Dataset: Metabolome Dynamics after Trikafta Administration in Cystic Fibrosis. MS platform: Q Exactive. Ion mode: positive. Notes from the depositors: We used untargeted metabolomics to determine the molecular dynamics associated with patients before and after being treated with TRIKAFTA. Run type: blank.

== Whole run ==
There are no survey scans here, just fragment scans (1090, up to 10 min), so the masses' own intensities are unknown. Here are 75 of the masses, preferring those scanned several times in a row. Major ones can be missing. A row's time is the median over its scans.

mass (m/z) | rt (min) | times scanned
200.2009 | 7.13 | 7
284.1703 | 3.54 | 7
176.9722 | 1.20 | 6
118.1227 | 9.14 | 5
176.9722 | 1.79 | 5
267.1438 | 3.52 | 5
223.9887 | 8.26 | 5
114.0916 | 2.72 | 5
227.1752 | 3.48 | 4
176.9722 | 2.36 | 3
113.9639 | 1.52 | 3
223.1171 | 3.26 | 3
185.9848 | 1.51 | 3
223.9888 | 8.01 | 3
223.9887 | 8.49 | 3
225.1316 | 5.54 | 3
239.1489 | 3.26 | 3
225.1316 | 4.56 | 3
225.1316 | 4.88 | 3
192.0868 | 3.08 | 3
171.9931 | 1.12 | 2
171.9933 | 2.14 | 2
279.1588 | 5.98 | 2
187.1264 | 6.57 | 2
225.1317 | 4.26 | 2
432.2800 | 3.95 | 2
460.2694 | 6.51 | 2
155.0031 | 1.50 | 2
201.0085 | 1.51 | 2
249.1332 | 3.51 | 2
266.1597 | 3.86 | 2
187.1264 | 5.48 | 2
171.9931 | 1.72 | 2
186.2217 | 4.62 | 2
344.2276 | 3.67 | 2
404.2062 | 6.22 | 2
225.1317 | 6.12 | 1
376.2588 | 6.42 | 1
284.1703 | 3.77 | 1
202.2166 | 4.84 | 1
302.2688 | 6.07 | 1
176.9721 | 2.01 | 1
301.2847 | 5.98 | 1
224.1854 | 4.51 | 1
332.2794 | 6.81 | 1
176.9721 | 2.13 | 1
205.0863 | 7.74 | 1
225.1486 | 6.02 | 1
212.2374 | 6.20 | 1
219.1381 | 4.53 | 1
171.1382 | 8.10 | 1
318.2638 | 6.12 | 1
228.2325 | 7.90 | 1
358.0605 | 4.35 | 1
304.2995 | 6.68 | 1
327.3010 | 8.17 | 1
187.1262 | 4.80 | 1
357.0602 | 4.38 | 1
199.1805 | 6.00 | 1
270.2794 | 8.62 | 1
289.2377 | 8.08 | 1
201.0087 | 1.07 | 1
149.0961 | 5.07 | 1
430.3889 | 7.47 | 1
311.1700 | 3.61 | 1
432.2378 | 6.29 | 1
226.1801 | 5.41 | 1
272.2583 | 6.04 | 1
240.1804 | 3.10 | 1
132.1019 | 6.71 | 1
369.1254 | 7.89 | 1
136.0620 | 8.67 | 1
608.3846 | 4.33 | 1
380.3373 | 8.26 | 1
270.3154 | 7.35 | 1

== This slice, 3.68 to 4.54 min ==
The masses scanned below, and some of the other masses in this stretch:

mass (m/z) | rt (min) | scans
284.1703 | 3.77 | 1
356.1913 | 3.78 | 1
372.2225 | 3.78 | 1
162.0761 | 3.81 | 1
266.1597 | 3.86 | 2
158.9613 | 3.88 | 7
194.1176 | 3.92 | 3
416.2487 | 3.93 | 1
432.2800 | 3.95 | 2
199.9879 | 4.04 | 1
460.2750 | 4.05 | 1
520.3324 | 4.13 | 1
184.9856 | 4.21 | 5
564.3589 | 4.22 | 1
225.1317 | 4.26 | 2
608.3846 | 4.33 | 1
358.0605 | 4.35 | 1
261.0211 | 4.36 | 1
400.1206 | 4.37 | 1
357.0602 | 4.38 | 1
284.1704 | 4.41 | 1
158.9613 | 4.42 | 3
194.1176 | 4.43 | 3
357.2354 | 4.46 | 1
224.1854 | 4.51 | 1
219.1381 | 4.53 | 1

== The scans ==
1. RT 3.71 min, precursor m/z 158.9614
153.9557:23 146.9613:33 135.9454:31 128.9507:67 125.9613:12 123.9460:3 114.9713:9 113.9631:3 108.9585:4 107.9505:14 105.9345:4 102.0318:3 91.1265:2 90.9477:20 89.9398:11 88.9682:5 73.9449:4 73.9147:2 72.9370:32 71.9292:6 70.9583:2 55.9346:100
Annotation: Likely salt cluster ion. (p = 0.80)

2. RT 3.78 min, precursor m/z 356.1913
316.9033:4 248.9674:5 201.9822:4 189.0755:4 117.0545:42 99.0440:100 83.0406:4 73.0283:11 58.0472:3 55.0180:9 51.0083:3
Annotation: [M+NH4]+ of C14H26O9; best candidate, uncertain: O=C(O)CCOCCOCCOCCOCCOCCC(=O)O. (p = 0.51).
Peak formulas, by exact mass:
- 55.0180 C3H3O+
- 73.0283 C3H5O2+
- 99.0440 C5H7O2+
- 117.0545 C5H9O3+
Structure candidates for C14H26O9 [M+NH4]+, most likely first:
- O=C(O)CCOCCOCCOCCOCCOCCC(=O)O: 0.51
- other: 0.49

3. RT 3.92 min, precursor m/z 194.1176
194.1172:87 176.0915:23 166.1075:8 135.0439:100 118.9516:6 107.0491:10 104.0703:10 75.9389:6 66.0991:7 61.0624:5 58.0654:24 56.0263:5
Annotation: [M]+ of C11H16NO2; best candidate, uncertain: (4-carboxyphenyl)methyl-trimethylazanium, C[N+](C)(C)Cc1ccc(C(=O)O)cc1. (p = 0.54).
Peak formulas, by exact mass:
- 58.0654 C3H8N+
- 104.0703 C4H10NO2+
- 107.0491 C7H7O+
- 135.0439 C8H7O2+
- 194.1172 precursor
Structure candidates for C11H16NO2 [M]+, most likely first:
- (4-carboxyphenyl)methyl-trimethylazanium, C[N+](C)(C)Cc1ccc(C(=O)O)cc1: 0.54
- (3-carboxyphenyl)methyl-trimethylazanium, C[N+](C)(C)Cc1cccc(C(=O)O)c1: 0.06
- other: 0.40

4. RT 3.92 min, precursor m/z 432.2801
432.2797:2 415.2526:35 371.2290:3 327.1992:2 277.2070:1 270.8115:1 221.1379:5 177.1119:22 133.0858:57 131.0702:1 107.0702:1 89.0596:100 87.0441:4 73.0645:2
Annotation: Likely Nonaethylene glycol, OCCOCCOCCOCCOCCOCCOCCOCCOCCO (C18H38O10, [M+NH4]+). (p = 0.88).
Peak formulas, by exact mass:
- 89.0596 C4H9O2+
- 133.0858 C6H13O3+
- 177.1119 C8H17O4+
- 221.1379 C10H21O5+
- 415.2526 C18H39O10+
- 432.2797 precursor
Structure candidates for C18H38O10 [M+NH4]+, most likely first:
- Nonaethylene glycol, OCCOCCOCCOCCOCCOCCOCCOCCOCCO: 0.88
- other: 0.12

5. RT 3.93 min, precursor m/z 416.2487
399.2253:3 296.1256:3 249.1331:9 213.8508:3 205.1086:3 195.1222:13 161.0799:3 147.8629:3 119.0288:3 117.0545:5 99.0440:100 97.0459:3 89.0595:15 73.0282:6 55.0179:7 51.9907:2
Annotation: Ion C17H38NO10+, likely [M+NH4]+ of C17H34O10; structure open. (p = 0.89).
Peak formulas, by exact mass:
- 55.0179 C3H3O+
- 73.0282 C3H5O2+
- 89.0595 C4H9O2+
- 99.0440 C5H7O2+
- 117.0545 C5H9O3+
- 195.1222 C8H19O5+
Structure candidates for C17H34O10 [M+NH4]+, most likely first:
- O=C(O)CCOCCOCCOCCOCCOCCOCCOCCO: 0.26
- O=C(CCOCCOCCOCCOCCOCCOCCO)OCCO (in silico): 0.05
- O=C(CCOCCOCCOCCOCCO)OCCOCCOCCO (in silico): 0.03
- other: 0.66

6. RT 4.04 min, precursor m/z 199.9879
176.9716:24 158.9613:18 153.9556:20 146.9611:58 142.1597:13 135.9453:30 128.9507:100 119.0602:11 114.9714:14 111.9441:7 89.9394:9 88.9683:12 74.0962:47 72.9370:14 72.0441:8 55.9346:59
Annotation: Likely inorganic or metal-containing ion. (p = 0.80)

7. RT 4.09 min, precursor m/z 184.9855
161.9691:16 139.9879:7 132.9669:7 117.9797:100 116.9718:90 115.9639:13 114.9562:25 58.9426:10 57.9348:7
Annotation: Likely inorganic or metal-containing ion. (p = 0.80)

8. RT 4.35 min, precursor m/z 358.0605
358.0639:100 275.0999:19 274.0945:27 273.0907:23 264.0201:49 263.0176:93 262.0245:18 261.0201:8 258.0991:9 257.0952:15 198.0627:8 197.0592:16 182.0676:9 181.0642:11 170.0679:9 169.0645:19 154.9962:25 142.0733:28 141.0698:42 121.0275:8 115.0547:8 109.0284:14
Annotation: Likely metal adduct ion. (p = 0.66)

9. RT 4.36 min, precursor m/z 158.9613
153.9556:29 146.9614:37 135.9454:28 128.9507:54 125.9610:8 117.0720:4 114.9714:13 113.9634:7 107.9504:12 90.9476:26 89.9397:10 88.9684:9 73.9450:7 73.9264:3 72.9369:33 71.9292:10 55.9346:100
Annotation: Likely salt cluster ion. (p = 0.80)

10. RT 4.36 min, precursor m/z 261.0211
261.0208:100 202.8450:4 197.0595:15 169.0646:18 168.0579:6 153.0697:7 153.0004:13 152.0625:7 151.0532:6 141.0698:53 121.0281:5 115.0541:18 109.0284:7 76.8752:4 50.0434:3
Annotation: Ion C13H9O4S+, likely [M+H]+ of C13H8O4S; structure open. (p = 0.82).
Peak formulas, by exact mass:
- 109.0284 C6H5O2+
- 115.0541 C9H7+
- 121.0281 C7H5O2+
- 141.0698 C11H9+
- 151.0532 C12H7+
- 152.0625 C12H8+•
- 153.0004 C7H5O2S+
- 153.0697 C12H9+
- 169.0646 C12H9O+
- 197.0595 C13H9O2+
- 261.0208 precursor
Structure candidates for C13H8O4S [M+H]+, most likely first:
- O=C1Oc2ccccc2S(=O)(=O)c2ccccc21 (in silico): 0.07
- 3-hydroxy-10,10-dioxothioxanthen-9-one, O=C1c2ccccc2S(=O)(=O)c2cc(O)ccc21: 0.06
- O=C1c2ccccc2OS(=O)(=O)c2ccccc21 (in silico): 0.05
- 10,10-dioxophenoxathiine-3-carbaldehyde, O=Cc1ccc2c(c1)Oc1ccccc1S2(=O)=O: 0.03
- other: 0.79

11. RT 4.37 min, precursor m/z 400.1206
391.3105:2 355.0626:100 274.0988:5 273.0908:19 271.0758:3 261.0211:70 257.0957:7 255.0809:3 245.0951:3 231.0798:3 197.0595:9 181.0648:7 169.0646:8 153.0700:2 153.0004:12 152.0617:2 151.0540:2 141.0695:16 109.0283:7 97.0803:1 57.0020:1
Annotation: Best ion formula, uncertain: C21H22NO5S+. (p = 0.77).
Peak formulas, by exact mass:
- 109.0283 C6H5O2+
- 141.0695 C11H9+
- 153.0004 C7H5O2S+
- 169.0646 C12H9O+
- 181.0648 C13H9O+
- 197.0595 C13H9O2+
- 257.0957 C19H13O+
- 261.0211 C13H9O4S+
- 273.0908 C19H13O2+
- 355.0626 C19H15O5S+

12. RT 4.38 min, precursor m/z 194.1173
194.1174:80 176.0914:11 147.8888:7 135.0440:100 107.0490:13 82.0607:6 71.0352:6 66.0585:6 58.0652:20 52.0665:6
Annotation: [M]+ of C11H16NO2; best candidate, uncertain: (4-carboxyphenyl)methyl-trimethylazanium, C[N+](C)(C)Cc1ccc(C(=O)O)cc1. (p = 0.56).
Peak formulas, by exact mass:
- 58.0652 C3H8N+
- 107.0490 C7H7O+
- 135.0440 C8H7O2+
- 194.1174 precursor
Structure candidates for C11H16NO2 [M]+, most likely first:
- (4-carboxyphenyl)methyl-trimethylazanium, C[N+](C)(C)Cc1ccc(C(=O)O)cc1: 0.56
- (3-carboxyphenyl)methyl-trimethylazanium, C[N+](C)(C)Cc1cccc(C(=O)O)c1: 0.06
- other: 0.38

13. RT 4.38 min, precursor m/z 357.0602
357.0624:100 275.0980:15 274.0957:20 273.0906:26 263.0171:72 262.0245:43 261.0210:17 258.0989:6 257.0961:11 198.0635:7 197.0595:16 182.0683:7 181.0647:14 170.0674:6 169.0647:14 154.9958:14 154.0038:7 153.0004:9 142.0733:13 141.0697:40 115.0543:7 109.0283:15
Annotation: Probably not a sample metabolite as such: calcium adduct ion, CaC13H16N3O5Na+. (p = 0.52)

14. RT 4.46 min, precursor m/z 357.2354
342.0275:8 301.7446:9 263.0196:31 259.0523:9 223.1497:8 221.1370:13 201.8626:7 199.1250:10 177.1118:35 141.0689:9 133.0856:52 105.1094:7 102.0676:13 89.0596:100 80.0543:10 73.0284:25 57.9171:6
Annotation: Low-mass fragments fit 89.0596 C4H9O2+, 73.0284 C3H5O2+. Commonly read as 89.0596 (polyethylene glycol unit), though other structures fit.

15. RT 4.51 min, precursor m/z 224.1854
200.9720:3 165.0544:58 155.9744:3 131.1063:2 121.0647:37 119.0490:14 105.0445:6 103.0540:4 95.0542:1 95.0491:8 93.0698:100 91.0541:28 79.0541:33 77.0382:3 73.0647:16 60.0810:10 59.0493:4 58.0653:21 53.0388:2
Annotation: Best ion formula, uncertain: C10H26NO4+. (p = 0.65).
Peak formulas, by exact mass:
- 59.0493 C3H7O+
- 73.0647 C4H9O+
- 79.0541 C6H7+
- 91.0541 C7H7+
- 93.0698 C7H9+
- 95.0491 C6H7O+

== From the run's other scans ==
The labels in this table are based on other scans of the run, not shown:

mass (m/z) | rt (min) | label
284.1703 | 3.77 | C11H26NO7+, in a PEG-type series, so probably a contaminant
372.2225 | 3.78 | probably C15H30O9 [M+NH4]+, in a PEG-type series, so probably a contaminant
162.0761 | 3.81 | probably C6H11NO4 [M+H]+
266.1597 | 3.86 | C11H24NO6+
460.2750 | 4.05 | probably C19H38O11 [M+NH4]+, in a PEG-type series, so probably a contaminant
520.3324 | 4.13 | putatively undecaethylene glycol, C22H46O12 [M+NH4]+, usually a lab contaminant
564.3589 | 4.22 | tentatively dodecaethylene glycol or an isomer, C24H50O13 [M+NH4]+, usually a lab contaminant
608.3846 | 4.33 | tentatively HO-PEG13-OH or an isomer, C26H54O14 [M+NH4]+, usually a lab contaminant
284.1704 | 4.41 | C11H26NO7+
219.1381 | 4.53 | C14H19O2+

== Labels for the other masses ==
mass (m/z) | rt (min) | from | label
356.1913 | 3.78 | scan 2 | tentatively O=C(O)CCOCCOCCOCCOCCOCCC(=O)O, C14H26O9 [M+NH4]+, usually a lab contaminant
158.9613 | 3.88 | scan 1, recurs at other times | probably a salt cluster ion (perhaps background, or a peak's tail)
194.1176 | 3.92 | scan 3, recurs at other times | tentatively (4-carboxyphenyl)methyl-trimethylazanium, C11H16NO2 [M]+, usually a lab contaminant (perhaps background, or a peak's tail)
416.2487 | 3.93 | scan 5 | probably C17H34O10 [M+NH4]+, in a PEG-type series, so probably a contaminant
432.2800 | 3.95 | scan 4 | likely Nonaethylene glycol, C18H38O10 [M+NH4]+, usually a lab contaminant
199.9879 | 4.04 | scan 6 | probably an inorganic or metal-containing ion
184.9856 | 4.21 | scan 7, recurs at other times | probably an inorganic or metal-containing ion (perhaps background, or a peak's tail)
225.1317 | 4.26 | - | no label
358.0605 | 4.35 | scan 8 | probably a metal adduct ion
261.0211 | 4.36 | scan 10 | probably C13H8O4S [M+H]+
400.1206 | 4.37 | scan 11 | tentatively C21H22NO5S+
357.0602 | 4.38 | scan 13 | probably a calcium adduct ion
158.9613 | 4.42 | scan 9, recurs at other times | probably a salt cluster ion (perhaps background, or a peak's tail)
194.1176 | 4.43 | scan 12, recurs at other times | tentatively (4-carboxyphenyl)methyl-trimethylazanium, C11H16NO2 [M]+, usually a lab contaminant (perhaps background, or a peak's tail)
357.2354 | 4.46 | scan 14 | no label
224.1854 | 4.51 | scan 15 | tentatively C10H26NO4+